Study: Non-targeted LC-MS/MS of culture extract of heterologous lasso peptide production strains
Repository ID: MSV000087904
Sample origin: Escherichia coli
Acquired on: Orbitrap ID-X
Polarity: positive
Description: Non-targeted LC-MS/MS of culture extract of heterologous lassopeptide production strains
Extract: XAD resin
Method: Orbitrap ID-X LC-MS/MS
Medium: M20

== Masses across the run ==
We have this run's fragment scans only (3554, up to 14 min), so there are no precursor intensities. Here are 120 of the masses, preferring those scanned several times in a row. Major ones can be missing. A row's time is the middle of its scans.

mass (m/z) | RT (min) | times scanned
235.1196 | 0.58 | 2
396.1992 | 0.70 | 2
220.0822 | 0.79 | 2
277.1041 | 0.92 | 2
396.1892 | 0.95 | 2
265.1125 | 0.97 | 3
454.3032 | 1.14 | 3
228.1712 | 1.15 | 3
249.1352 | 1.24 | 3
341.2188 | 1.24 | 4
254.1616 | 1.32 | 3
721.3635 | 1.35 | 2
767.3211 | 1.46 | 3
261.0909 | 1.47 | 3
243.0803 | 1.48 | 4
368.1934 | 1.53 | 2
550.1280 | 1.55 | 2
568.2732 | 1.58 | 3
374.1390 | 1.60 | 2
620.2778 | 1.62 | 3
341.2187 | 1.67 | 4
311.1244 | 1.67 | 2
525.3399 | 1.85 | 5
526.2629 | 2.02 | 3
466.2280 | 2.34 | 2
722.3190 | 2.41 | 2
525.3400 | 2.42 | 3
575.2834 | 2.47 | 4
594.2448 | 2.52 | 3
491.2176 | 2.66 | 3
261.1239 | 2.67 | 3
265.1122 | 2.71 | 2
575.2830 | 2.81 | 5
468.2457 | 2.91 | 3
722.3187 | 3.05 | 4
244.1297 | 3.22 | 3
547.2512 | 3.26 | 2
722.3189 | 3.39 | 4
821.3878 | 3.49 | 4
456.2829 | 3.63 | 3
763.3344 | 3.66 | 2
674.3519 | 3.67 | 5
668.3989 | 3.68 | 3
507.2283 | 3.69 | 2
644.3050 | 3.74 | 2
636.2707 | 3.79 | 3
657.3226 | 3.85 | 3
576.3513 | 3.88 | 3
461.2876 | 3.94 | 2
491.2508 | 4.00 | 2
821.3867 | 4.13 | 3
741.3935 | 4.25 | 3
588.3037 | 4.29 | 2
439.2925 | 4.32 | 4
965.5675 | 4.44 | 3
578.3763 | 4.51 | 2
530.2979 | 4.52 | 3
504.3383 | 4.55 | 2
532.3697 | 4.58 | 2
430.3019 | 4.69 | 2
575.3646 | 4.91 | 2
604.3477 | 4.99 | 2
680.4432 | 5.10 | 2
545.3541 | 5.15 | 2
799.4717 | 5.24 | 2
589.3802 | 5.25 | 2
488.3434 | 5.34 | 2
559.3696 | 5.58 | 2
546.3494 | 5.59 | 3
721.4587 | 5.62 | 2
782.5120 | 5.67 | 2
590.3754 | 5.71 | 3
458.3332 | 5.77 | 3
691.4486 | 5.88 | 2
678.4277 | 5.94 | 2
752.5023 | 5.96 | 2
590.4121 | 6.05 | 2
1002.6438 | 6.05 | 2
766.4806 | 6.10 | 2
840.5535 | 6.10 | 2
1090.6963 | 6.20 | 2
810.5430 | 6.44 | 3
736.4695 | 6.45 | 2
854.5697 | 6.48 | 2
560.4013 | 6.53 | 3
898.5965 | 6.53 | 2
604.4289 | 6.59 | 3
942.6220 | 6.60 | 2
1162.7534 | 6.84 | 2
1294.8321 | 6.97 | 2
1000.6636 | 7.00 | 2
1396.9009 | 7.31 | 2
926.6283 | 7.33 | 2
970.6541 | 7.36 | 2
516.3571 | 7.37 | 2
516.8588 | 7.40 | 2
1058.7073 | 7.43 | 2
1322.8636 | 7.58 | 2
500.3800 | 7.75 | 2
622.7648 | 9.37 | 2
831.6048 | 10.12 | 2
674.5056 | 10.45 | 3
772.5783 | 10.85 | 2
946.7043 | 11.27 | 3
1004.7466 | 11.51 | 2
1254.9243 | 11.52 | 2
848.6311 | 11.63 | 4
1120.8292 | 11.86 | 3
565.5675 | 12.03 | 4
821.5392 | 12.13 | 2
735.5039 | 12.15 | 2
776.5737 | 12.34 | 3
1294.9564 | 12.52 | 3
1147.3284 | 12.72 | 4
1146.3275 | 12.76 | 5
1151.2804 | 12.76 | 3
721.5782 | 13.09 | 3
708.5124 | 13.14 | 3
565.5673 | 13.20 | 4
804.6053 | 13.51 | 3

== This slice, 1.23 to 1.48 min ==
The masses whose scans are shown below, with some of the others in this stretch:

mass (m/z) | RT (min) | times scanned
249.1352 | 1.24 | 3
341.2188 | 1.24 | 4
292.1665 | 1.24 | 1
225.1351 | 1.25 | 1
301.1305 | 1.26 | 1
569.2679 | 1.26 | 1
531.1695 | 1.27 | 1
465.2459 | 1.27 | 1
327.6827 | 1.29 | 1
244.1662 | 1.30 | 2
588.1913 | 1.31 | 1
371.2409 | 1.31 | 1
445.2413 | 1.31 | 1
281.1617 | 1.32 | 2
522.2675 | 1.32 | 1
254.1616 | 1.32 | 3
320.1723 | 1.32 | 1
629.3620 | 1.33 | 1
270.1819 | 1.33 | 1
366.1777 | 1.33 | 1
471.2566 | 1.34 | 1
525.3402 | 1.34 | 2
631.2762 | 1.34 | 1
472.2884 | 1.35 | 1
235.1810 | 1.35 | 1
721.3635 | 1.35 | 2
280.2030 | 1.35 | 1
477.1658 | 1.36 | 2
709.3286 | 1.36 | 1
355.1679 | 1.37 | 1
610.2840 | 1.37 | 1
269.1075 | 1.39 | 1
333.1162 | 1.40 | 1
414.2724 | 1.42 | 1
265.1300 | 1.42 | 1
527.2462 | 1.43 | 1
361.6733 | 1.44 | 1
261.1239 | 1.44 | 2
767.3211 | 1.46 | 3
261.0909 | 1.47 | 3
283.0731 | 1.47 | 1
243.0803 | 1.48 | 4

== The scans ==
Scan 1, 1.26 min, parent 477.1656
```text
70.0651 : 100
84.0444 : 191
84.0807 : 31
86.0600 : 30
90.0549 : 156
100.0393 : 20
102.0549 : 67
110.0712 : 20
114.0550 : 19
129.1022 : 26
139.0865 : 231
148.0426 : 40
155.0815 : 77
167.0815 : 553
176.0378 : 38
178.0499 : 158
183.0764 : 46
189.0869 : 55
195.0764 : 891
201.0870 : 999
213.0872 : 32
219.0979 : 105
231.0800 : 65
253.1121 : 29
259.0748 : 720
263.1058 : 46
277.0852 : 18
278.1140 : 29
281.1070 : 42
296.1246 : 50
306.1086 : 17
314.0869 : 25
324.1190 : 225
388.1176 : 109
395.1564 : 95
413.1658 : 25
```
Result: Likely formula C18H28N4O9S ([M+H]+, ion C18H29N4O9S+).
Ranked candidates for C18H28N4O9S [M+H]+:
- 0.10 CC(NC(=O)C(CCC(=O)O)NC(=O)C(CCS(C)=O)NC(=O)C1CCC(=O)N1)C(=O)O (in silico)
- 0.90 none of these
Peak assignments:
- 70.0651 C4H8N+
- 84.0444 C4H6NO+
- 90.0549 C3H8NO2+
- 102.0549 C4H8NO2+
- 139.0865 C7H11N2O+
- 155.0815 C7H11N2O2+
- 167.0815 C8H11N2O2+
- 178.0499 C9H8NO3+
- 183.0764 C8H11N2O3+
- 189.0869 C7H13N2O4+
- 195.0764 C9H11N2O3+
- 201.0870 C8H13N2O4+
- 219.0979 C8H15N2O5+
- 263.1058 C10H19N2O4S+
- 281.1070 C12H17N4O2S+
- 296.1246 C13H18N3O5+
- 324.1190 C14H18N3O6+
- 388.1176 C15H22N3O7S+
- 395.1564 C17H23N4O7+

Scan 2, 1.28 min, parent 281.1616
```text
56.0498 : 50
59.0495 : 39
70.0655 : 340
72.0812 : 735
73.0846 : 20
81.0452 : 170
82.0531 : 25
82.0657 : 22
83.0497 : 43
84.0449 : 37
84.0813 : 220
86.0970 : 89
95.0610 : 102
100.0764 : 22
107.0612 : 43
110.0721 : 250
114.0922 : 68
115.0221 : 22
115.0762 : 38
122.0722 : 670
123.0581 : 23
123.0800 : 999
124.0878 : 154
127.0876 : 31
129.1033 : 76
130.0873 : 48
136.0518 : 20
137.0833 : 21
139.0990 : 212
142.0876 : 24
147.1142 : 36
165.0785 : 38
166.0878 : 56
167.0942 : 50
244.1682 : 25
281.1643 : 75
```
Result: Best ion formula, uncertain: C13H21N4O3+. This scan alone may not settle the call.
Peak assignments:
- 56.0498 C3H6N+
- 70.0655 C4H8N+
- 72.0812 C4H10N+
- 81.0452 C4H5N2+
- 84.0813 C5H10N+
- 86.0970 C5H12N+
- 95.0610 C5H7N2+
- 107.0612 C6H7N2+
- 110.0721 C5H8N3+
- 114.0922 C6H12NO+
- 122.0722 C6H8N3+
- 123.0800 C8H11O+
- 124.0878 C6H10N3+
- 129.1033 C6H13N2O+
- 130.0873 C6H12NO2+
- 281.1643 precursor

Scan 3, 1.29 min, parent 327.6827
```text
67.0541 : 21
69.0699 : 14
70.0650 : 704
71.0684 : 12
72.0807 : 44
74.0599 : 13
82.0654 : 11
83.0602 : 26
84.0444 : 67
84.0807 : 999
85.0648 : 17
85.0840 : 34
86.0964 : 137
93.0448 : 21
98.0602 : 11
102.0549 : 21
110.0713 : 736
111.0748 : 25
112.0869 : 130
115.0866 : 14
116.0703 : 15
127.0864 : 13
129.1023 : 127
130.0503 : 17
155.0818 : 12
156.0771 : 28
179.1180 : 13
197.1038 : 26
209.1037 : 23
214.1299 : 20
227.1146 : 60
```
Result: By mass alone: 112.0869 C5H10N3+, 110.0713 C5H8N3+, 86.0964 C5H12N+, 84.0807 C5H10N+, 84.0444 C4H6NO+, 70.0650 C4H8N+. Possible markers: 110.0713 (histidine immonium), 84.0807 (lysine or pipecolate immonium), 70.0650 (proline immonium).

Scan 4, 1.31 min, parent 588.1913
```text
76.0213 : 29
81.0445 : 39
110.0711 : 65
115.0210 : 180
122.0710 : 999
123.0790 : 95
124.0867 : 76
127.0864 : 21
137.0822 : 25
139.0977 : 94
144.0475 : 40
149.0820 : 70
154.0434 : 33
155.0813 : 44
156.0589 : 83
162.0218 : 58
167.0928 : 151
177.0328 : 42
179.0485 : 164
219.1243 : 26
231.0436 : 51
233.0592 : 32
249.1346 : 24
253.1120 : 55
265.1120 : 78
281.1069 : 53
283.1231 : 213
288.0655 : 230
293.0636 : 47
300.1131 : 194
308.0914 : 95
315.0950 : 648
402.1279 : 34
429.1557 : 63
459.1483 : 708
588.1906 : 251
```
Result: Likely formula C22H33N7O8S2 ([M+H]+, ion C22H34N7O8S2+).
Ranked candidates for C22H33N7O8S2 [M+H]+:
- 0.15 CC(=C(CCO)SSCC(NC(=O)CCC(N)C(=O)O)C(=O)NCC(=O)O)N(C=O)Cc1cnc(C)nc1N (in silico)
- 0.85 none of these
Peak assignments:
- 110.0711 C5H8N3+
- 115.0210 C5H7OS+
- 122.0710 C6H8N3+
- 124.0867 C6H10N3+
- 139.0977 C6H11N4+
- 149.0820 C7H9N4+
- 155.0813 C7H11N2O2+
- 156.0589 C6H10N3S+
- 162.0218 C5H8NO3S+
- 167.0928 C7H11N4O+
- 253.1120 C11H17N4OS+
- 265.1120 C12H17N4OS+
- 429.1557 C16H25N6O6S+
- 459.1483 C17H27N6O5S2+
- 588.1906 precursor

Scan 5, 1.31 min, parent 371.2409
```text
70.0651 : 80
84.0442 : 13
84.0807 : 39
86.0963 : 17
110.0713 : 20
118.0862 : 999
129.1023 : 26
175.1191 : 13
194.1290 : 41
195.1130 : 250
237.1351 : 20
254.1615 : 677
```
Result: By mass alone: 118.0862 C5H12NO2+, 70.0651 C4H8N+.

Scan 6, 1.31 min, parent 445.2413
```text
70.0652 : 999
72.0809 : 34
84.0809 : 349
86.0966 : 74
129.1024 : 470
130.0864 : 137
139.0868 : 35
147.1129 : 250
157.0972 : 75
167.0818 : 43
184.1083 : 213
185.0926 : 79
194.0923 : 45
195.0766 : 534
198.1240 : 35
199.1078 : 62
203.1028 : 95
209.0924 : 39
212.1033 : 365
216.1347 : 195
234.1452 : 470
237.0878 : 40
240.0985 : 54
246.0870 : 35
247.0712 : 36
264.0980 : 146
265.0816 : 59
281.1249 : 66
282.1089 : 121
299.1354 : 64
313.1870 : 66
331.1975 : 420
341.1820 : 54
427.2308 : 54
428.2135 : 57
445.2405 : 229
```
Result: Likely formula C18H32N6O7 ([M+H]+, ion C18H33N6O7+). Class: Polypeptides.
Ranked candidates for C18H32N6O7 [M+H]+:
- 0.23 NCCCCC(NC(=O)C(CO)NC(=O)C1CCCN1C(=O)C(N)CC(N)=O)C(=O)O (in silico)
- 0.77 none of these
Peak assignments:
- 70.0652 C4H8N+
- 84.0809 C5H10N+
- 86.0966 C5H12N+
- 129.1024 C6H13N2O+
- 130.0864 C6H12NO2+
- 147.1129 C6H15N2O2+
- 157.0972 C7H13N2O2+
- 167.0818 C8H11N2O2+
- 184.1083 C8H14N3O2+
- 185.0926 C8H13N2O3+
- 194.0923 C9H12N3O2+
- 195.0766 C9H11N2O3+
- 199.1078 C9H15N2O3+
- 203.1028 C8H15N2O4+
- 212.1033 C9H14N3O3+
- 216.1347 C9H18N3O3+
- 234.1452 C9H20N3O4+
- 240.0985 C10H14N3O4+
- 281.1249 C12H17N4O4+
- 282.1089 C12H16N3O5+
- 299.1354 C12H19N4O5+
- 313.1870 C14H25N4O4+
- 331.1975 C14H27N4O5+
- 341.1820 C15H25N4O5+
- 427.2308 C18H31N6O6+
- 428.2135 C18H30N5O7+
- 445.2405 precursor

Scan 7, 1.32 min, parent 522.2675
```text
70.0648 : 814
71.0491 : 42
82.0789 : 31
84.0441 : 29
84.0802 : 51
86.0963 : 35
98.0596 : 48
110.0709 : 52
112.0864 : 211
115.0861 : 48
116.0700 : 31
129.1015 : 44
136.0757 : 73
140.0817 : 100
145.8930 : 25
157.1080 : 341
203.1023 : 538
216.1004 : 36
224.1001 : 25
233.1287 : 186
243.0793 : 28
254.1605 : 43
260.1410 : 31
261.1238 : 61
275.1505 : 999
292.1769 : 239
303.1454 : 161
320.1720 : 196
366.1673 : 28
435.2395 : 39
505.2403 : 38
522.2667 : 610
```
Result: Likely formula C23H35N7O7 ([M+H]+, ion C23H36N7O7+). Class: Polypeptides.
Ranked candidates for C23H35N7O7 [M+H]+:
- 0.17 N=C(N)NCCCC(N)C(=O)NC(Cc1ccc(O)cc1)C(=O)N1CCCC1C(=O)NC(CO)C(=O)O (in silico)
- 0.83 none of these
Peak assignments:
- 70.0648 C4H8N+
- 71.0491 C4H7O+
- 84.0802 C5H10N+
- 98.0596 C5H8NO+
- 110.0709 C5H8N3+
- 112.0864 C5H10N3+
- 115.0861 C5H11N2O+
- 129.1015 C6H13N2O+
- 136.0757 C8H10NO+
- 140.0817 C6H10N3O+
- 157.1080 C6H13N4O+
- 203.1023 C8H15N2O4+
- 233.1287 C13H17N2O2+
- 261.1238 C14H17N2O3+
- 275.1505 C14H19N4O2+
- 292.1769 C14H22N5O2+
- 303.1454 C15H19N4O3+
- 320.1720 C15H22N5O3+
- 522.2667 precursor

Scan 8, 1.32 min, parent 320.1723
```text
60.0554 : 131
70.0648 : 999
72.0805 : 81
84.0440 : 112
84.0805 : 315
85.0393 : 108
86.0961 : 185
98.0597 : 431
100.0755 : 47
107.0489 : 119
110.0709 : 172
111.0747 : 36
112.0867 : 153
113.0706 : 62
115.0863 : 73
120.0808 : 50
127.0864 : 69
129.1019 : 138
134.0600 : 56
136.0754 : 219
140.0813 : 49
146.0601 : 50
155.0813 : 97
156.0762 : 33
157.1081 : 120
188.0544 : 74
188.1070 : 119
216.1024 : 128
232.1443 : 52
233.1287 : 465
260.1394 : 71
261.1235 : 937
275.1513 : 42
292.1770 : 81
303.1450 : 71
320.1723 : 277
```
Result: Ion formula C15H22N5O3+; adduct and structure open.
Peak assignments:
- 70.0648 C4H8N+
- 72.0805 C4H10N+
- 84.0440 C4H6NO+
- 84.0805 C5H10N+
- 85.0393 C3H5N2O+
- 86.0961 C5H12N+
- 98.0597 C5H8NO+
- 100.0755 C5H10NO+
- 107.0489 C7H7O+
- 110.0709 C5H8N3+
- 112.0867 C5H10N3+
- 113.0706 C5H9N2O+
- 115.0863 C5H11N2O+
- 120.0808 C8H10N+
- 127.0864 C6H11N2O+
- 129.1019 C6H13N2O+
- 134.0600 C8H8NO+
- 136.0754 C8H10NO+
- 140.0813 C6H10N3O+
- 146.0601 C9H8NO+
- 155.0813 C7H11N2O2+
- 157.1081 C6H13N4O+
- 188.1070 C12H14NO+
- 216.1024 C13H14NO2+
- 232.1443 C13H18N3O+
- 233.1287 C13H17N2O2+
- 260.1394 C14H18N3O2+
- 261.1235 C14H17N2O3+
- 275.1513 C14H19N4O2+
- 292.1770 C14H22N5O2+
- 303.1450 C15H19N4O3+
- 320.1723 precursor

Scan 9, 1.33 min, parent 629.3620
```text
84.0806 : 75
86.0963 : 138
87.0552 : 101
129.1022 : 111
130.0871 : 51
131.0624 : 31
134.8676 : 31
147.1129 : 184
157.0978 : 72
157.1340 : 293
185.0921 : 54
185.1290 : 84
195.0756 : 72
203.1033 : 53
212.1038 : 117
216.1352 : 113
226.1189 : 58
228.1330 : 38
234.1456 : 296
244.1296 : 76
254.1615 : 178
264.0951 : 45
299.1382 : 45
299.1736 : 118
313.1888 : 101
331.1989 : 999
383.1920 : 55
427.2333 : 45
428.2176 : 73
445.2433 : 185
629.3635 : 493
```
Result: By mass alone: 157.1340 C8H17N2O+, 157.0978 C7H13N2O2+, 147.1129 C6H15N2O2+, 129.1022 C6H13N2O+, 87.0552 C3H7N2O+, 86.0963 C5H12N+, 84.0806 C5H10N+.

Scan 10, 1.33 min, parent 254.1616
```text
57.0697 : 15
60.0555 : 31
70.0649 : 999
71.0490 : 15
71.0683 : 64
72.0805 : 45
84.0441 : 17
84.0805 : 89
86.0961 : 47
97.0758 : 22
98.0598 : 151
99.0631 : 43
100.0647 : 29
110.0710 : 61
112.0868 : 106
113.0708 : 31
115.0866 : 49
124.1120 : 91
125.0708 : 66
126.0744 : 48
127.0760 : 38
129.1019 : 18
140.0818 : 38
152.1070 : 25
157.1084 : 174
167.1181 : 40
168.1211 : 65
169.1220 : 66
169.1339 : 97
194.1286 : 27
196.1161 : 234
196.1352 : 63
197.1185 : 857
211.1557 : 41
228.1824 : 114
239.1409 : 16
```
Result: [M+H]+ of C11H19N5O2; a weak lead is Verpacamide A, NC(N)=NCCCC1NC(=O)C2CCCN2C1=O or something close to it. Class: Carboxylic acids and derivatives. This scan alone may not settle the call.
Peak assignments:
- 70.0649 C4H8N+
- 72.0805 C4H10N+
- 84.0805 C5H10N+
- 86.0961 C5H12N+
- 98.0598 C5H8NO+
- 110.0710 C5H8N3+
- 112.0868 C5H10N3+
- 115.0866 C5H11N2O+
- 124.1120 C8H14N+
- 125.0708 C6H9N2O+
- 157.1084 C6H13N4O+
- 167.1181 C9H15N2O+
- 169.1339 C9H17N2O+
- 211.1557 C10H19N4O+

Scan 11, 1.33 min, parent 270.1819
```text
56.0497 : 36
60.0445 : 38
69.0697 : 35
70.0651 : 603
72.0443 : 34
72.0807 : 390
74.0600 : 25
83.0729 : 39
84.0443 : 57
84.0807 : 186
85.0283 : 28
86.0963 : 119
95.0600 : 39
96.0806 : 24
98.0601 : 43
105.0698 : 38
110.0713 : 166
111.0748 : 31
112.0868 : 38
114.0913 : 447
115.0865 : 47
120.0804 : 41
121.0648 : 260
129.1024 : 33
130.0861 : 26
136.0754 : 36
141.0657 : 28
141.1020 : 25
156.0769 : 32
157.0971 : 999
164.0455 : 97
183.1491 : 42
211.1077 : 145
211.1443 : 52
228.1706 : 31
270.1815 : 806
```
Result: Ion C13H24N3O3+; neutral C13H23N3O3, RDBE 4; structure open.
Peak assignments:
- 70.0651 C4H8N+
- 72.0807 C4H10N+
- 84.0443 C4H6NO+
- 84.0807 C5H10N+
- 86.0963 C5H12N+
- 98.0601 C5H8NO+
- 110.0713 C5H8N3+
- 114.0913 C6H12NO+
- 115.0865 C5H11N2O+
- 120.0804 C8H10N+
- 121.0648 C8H9O+
- 157.0971 C7H13N2O2+
- 183.1491 C10H19N2O+
- 211.1077 C10H15N2O3+
- 211.1443 C11H19N2O2+
- 270.1815 precursor

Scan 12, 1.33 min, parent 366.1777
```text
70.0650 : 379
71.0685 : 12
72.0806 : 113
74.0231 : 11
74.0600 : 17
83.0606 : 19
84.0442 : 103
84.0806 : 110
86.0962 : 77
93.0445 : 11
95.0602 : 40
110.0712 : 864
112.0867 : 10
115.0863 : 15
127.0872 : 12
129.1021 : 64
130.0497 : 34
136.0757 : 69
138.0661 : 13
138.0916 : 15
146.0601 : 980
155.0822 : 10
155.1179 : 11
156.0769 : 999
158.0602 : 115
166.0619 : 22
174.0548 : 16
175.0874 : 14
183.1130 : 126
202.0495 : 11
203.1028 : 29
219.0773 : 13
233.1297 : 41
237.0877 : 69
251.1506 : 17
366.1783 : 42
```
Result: Best ion formula, uncertain: C16H24N5O5+.
Peak assignments:
- 70.0650 C4H8N+
- 72.0806 C4H10N+
- 84.0442 C4H6NO+
- 84.0806 C5H10N+
- 86.0962 C5H12N+
- 95.0602 C5H7N2+
- 110.0712 C5H8N3+
- 129.1021 C6H13N2O+
- 136.0757 C8H10NO+
- 146.0601 C9H8NO+
- 156.0769 C6H10N3O2+
- 158.0602 C10H8NO+
- 183.1130 C9H15N2O2+
- 237.0877 C11H13N2O4+
- 366.1783 precursor

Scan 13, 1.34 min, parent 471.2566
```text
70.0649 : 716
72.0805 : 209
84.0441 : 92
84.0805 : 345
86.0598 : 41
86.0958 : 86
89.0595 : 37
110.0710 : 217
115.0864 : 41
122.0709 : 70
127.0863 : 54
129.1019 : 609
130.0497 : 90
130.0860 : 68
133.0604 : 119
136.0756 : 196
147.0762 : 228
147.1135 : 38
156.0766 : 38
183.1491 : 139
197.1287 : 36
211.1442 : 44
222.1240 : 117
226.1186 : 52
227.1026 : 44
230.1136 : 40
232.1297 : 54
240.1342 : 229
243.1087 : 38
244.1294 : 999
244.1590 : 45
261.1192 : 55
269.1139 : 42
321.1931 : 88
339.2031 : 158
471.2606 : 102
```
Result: Best ion formula, uncertain: C20H35N6O7+. Another ion of the same compound would help confirm this.
Peak assignments:
- 70.0649 C4H8N+
- 72.0805 C4H10N+
- 84.0441 C4H6NO+
- 84.0805 C5H10N+
- 86.0598 C4H8NO+
- 86.0958 C5H12N+
- 110.0710 C5H8N3+
- 115.0864 C5H11N2O+
- 122.0709 C6H8N3+
- 127.0863 C6H11N2O+
- 129.1019 C6H13N2O+
- 130.0497 C5H8NO3+
- 130.0860 C6H12NO2+
- 133.0604 C4H9N2O3+
- 136.0756 C8H10NO+
- 147.0762 C5H11N2O3+
- 183.1491 C10H19N2O+
- 211.1442 C11H19N2O2+
- 222.1240 C11H16N3O2+
- 226.1186 C10H16N3O3+
- 227.1026 C10H15N2O4+
- 232.1297 C9H18N3O4+
- 240.1342 C11H18N3O3+
- 244.1294 C10H18N3O4+
- 261.1192 C9H17N4O5+
- 269.1139 C12H17N2O5+
- 321.1931 C16H25N4O3+
- 339.2031 C16H27N4O4+
- 471.2606 precursor

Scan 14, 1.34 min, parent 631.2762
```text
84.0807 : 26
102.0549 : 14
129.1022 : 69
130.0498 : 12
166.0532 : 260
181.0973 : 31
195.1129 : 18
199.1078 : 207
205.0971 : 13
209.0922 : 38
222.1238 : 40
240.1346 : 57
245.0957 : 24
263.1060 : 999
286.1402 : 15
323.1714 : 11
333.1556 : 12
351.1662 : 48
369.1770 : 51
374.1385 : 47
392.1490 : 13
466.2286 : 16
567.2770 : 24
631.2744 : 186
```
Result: Likely formula C26H42N6O10S ([M+H]+, ion C26H43N6O10S+). Class: Polypeptides.
Ranked candidates for C26H42N6O10S [M+H]+:
- 0.23 CS(=O)CCC(NC(=O)C1CCCN1C(=O)C(CCC(=O)O)NC(=O)C(CCCCN)NC(=O)C1CCC(=O)N1)C(=O)O (in silico)
- 0.77 none of these
Peak assignments:
- 129.1022 C6H13N2O+
- 166.0532 C5H12NO3S+
- 199.1078 C9H15N2O3+
- 222.1238 C11H16N3O2+
- 240.1346 C11H18N3O3+
- 631.2744 precursor

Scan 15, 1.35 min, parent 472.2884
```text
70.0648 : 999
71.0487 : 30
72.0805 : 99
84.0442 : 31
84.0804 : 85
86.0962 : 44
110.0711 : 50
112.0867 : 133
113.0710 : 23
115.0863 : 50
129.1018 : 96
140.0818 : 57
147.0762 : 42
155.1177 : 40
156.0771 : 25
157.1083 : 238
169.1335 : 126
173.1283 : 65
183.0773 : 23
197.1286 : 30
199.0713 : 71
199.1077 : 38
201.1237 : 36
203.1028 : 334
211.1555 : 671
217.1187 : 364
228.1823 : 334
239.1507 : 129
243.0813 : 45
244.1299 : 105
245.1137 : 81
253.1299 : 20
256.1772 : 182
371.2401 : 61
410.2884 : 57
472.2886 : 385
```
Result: Likely formula C20H37N7O6 ([M+H]+, ion C20H38N7O6+).
Peak assignments:
- 70.0648 C4H8N+
- 72.0805 C4H10N+
- 84.0804 C5H10N+
- 86.0962 C5H12N+
- 110.0711 C5H8N3+
- 112.0867 C5H10N3+
- 115.0863 C5H11N2O+
- 129.1018 C6H13N2O+
- 140.0818 C6H10N3O+
- 147.0762 C5H11N2O3+
- 155.1177 C8H15N2O+
- 157.1083 C6H13N4O+
- 169.1335 C9H17N2O+
- 173.1283 C8H17N2O2+
- 199.0713 C8H11N2O4+
- 203.1028 C8H15N2O4+
- 211.1555 C10H19N4O+
- 217.1187 C9H17N2O4+
- 228.1823 C10H22N5O+
- 239.1507 C11H19N4O2+
- 256.1772 C11H22N5O2+
- 371.2401 C16H31N6O4+
- 410.2884 C19H36N7O3+
- 472.2886 precursor

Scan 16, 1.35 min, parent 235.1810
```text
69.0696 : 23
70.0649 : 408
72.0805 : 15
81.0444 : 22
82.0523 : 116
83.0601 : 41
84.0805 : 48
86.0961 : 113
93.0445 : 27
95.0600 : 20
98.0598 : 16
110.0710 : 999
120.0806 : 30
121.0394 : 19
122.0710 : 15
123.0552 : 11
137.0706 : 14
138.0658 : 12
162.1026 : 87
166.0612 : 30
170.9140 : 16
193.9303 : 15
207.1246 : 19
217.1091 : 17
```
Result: By mass alone: 162.1026 C9H12N3+, 86.0961 C5H12N+, 70.0649 C4H8N+. Possible markers: 70.0649 (proline immonium).

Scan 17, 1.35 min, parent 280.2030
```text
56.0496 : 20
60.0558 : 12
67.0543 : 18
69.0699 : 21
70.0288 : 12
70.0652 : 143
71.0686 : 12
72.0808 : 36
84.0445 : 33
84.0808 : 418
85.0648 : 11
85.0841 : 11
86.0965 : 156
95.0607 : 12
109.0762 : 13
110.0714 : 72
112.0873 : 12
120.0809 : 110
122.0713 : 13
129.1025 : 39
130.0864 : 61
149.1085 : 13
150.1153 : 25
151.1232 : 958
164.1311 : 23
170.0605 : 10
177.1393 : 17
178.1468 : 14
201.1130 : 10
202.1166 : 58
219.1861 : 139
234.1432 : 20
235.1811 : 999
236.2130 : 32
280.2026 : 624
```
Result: Best ion formula, uncertain: C15H26N3O2+.
Peak assignments:
- 70.0652 C4H8N+
- 84.0808 C5H10N+
- 86.0965 C5H12N+
- 110.0714 C5H8N3+
- 120.0809 C8H10N+
- 130.0864 C6H12NO2+
- 151.1232 C9H15N2+
- 219.1861 C14H23N2+
- 235.1811 C14H23N2O+
- 280.2026 precursor

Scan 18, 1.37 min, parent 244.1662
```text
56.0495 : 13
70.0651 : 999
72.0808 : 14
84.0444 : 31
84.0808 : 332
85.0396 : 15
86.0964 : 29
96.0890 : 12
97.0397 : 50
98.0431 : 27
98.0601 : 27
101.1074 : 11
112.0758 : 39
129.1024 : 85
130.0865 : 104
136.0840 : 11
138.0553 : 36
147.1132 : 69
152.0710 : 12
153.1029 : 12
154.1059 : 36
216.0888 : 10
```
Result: Likely formula C11H21N3O3 ([M+H]+, ion C11H22N3O3+). Class: Carboxylic acids and derivatives.
Ranked candidates for C11H21N3O3 [M+H]+:
- 0.12 Lysylproline, NCCCCC(N)C(=O)N1CCCC1C(=O)O
- 0.12 prolyllysine, NCCCCC(NC(=O)C1CCCN1)C(=O)O
- 0.76 none of these
Peak assignments:
- 70.0651 C4H8N+
- 84.0808 C5H10N+
- 97.0397 C4H5N2O+
- 129.1024 C6H13N2O+
- 130.0865 C6H12NO2+
- 147.1132 C6H15N2O2+

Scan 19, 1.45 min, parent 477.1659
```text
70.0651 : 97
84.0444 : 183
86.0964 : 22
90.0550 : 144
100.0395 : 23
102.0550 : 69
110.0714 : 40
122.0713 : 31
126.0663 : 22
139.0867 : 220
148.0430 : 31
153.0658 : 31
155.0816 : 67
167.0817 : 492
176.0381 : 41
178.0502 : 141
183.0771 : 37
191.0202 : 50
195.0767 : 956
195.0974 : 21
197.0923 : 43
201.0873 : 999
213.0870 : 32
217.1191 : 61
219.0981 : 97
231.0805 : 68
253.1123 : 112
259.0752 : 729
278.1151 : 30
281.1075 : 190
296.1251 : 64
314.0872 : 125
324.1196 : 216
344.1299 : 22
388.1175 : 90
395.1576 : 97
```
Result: Likely formula C18H28N4O9S ([M+H]+, ion C18H29N4O9S+).
Ranked candidates for C18H28N4O9S [M+H]+:
- 0.10 CC(NC(=O)C(CCC(=O)O)NC(=O)C(CCS(C)=O)NC(=O)C1CCC(=O)N1)C(=O)O (in silico)
- 0.90 none of these
Peak assignments:
- 70.0651 C4H8N+
- 84.0444 C4H6NO+
- 90.0550 C3H8NO2+
- 102.0550 C4H8NO2+
- 139.0867 C7H11N2O+
- 155.0816 C7H11N2O2+
- 167.0817 C8H11N2O2+
- 176.0381 C6H10NO3S+
- 178.0502 C9H8NO3+
- 195.0767 C9H11N2O3+
- 197.0923 C9H13N2O3+
- 201.0873 C8H13N2O4+
- 217.1191 C9H17N2O4+
- 219.0981 C8H15N2O5+
- 253.1123 C11H17N4OS+
- 281.1075 C12H17N4O2S+
- 296.1251 C13H18N3O5+
- 314.0872 C13H16NO8+
- 324.1196 C14H18N3O6+
- 388.1175 C15H22N3O7S+
- 395.1576 C17H23N4O7+

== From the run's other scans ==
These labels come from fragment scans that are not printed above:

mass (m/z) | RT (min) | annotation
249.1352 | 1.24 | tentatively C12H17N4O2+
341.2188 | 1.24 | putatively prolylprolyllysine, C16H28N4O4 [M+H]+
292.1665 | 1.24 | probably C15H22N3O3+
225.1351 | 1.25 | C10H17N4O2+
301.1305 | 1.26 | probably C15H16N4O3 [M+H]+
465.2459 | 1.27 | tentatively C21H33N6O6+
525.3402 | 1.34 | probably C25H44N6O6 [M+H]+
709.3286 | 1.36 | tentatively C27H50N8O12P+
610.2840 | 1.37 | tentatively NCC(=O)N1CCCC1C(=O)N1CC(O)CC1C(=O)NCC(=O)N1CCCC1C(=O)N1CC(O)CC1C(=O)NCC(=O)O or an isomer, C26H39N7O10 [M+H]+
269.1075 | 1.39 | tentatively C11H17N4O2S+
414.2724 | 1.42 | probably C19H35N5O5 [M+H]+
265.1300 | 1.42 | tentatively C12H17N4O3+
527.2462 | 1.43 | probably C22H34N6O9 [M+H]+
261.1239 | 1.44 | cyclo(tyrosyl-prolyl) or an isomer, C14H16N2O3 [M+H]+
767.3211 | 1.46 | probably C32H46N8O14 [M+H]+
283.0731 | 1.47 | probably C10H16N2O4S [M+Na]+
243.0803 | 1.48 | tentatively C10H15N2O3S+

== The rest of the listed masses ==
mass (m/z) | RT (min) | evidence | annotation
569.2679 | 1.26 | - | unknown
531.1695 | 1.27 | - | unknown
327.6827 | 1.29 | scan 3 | unknown
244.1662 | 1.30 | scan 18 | probably C11H21N3O3 [M+H]+
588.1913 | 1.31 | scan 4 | probably C22H33N7O8S2 [M+H]+
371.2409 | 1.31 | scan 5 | unknown
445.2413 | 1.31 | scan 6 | probably C18H32N6O7 [M+H]+
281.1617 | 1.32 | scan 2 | tentatively C13H21N4O3+
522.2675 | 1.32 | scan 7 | probably C23H35N7O7 [M+H]+
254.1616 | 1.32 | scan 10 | tentatively Verpacamide A or an isomer, C11H19N5O2 [M+H]+
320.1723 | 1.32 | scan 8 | C15H22N5O3+
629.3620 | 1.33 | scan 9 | unknown
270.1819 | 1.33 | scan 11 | C13H24N3O3+
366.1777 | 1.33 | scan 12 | tentatively C16H24N5O5+
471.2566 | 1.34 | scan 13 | tentatively C20H35N6O7+
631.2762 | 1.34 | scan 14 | probably C26H42N6O10S [M+H]+
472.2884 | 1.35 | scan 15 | probably C20H37N7O6 [M+H]+
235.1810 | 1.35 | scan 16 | unknown
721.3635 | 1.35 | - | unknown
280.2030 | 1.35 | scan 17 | tentatively C15H26N3O2+
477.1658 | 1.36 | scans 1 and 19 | probably C18H28N4O9S [M+H]+
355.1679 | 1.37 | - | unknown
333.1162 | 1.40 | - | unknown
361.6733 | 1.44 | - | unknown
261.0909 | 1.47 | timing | probably [M+H]+ of the molecule that gives 283.0731 (C10H16N2O4S)

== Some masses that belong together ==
- At 1.47 min, 2 masses probably come from one molecule, C10H16N2O4S: 283.0731 [M+Na]+ and 261.0909 [M+H]+.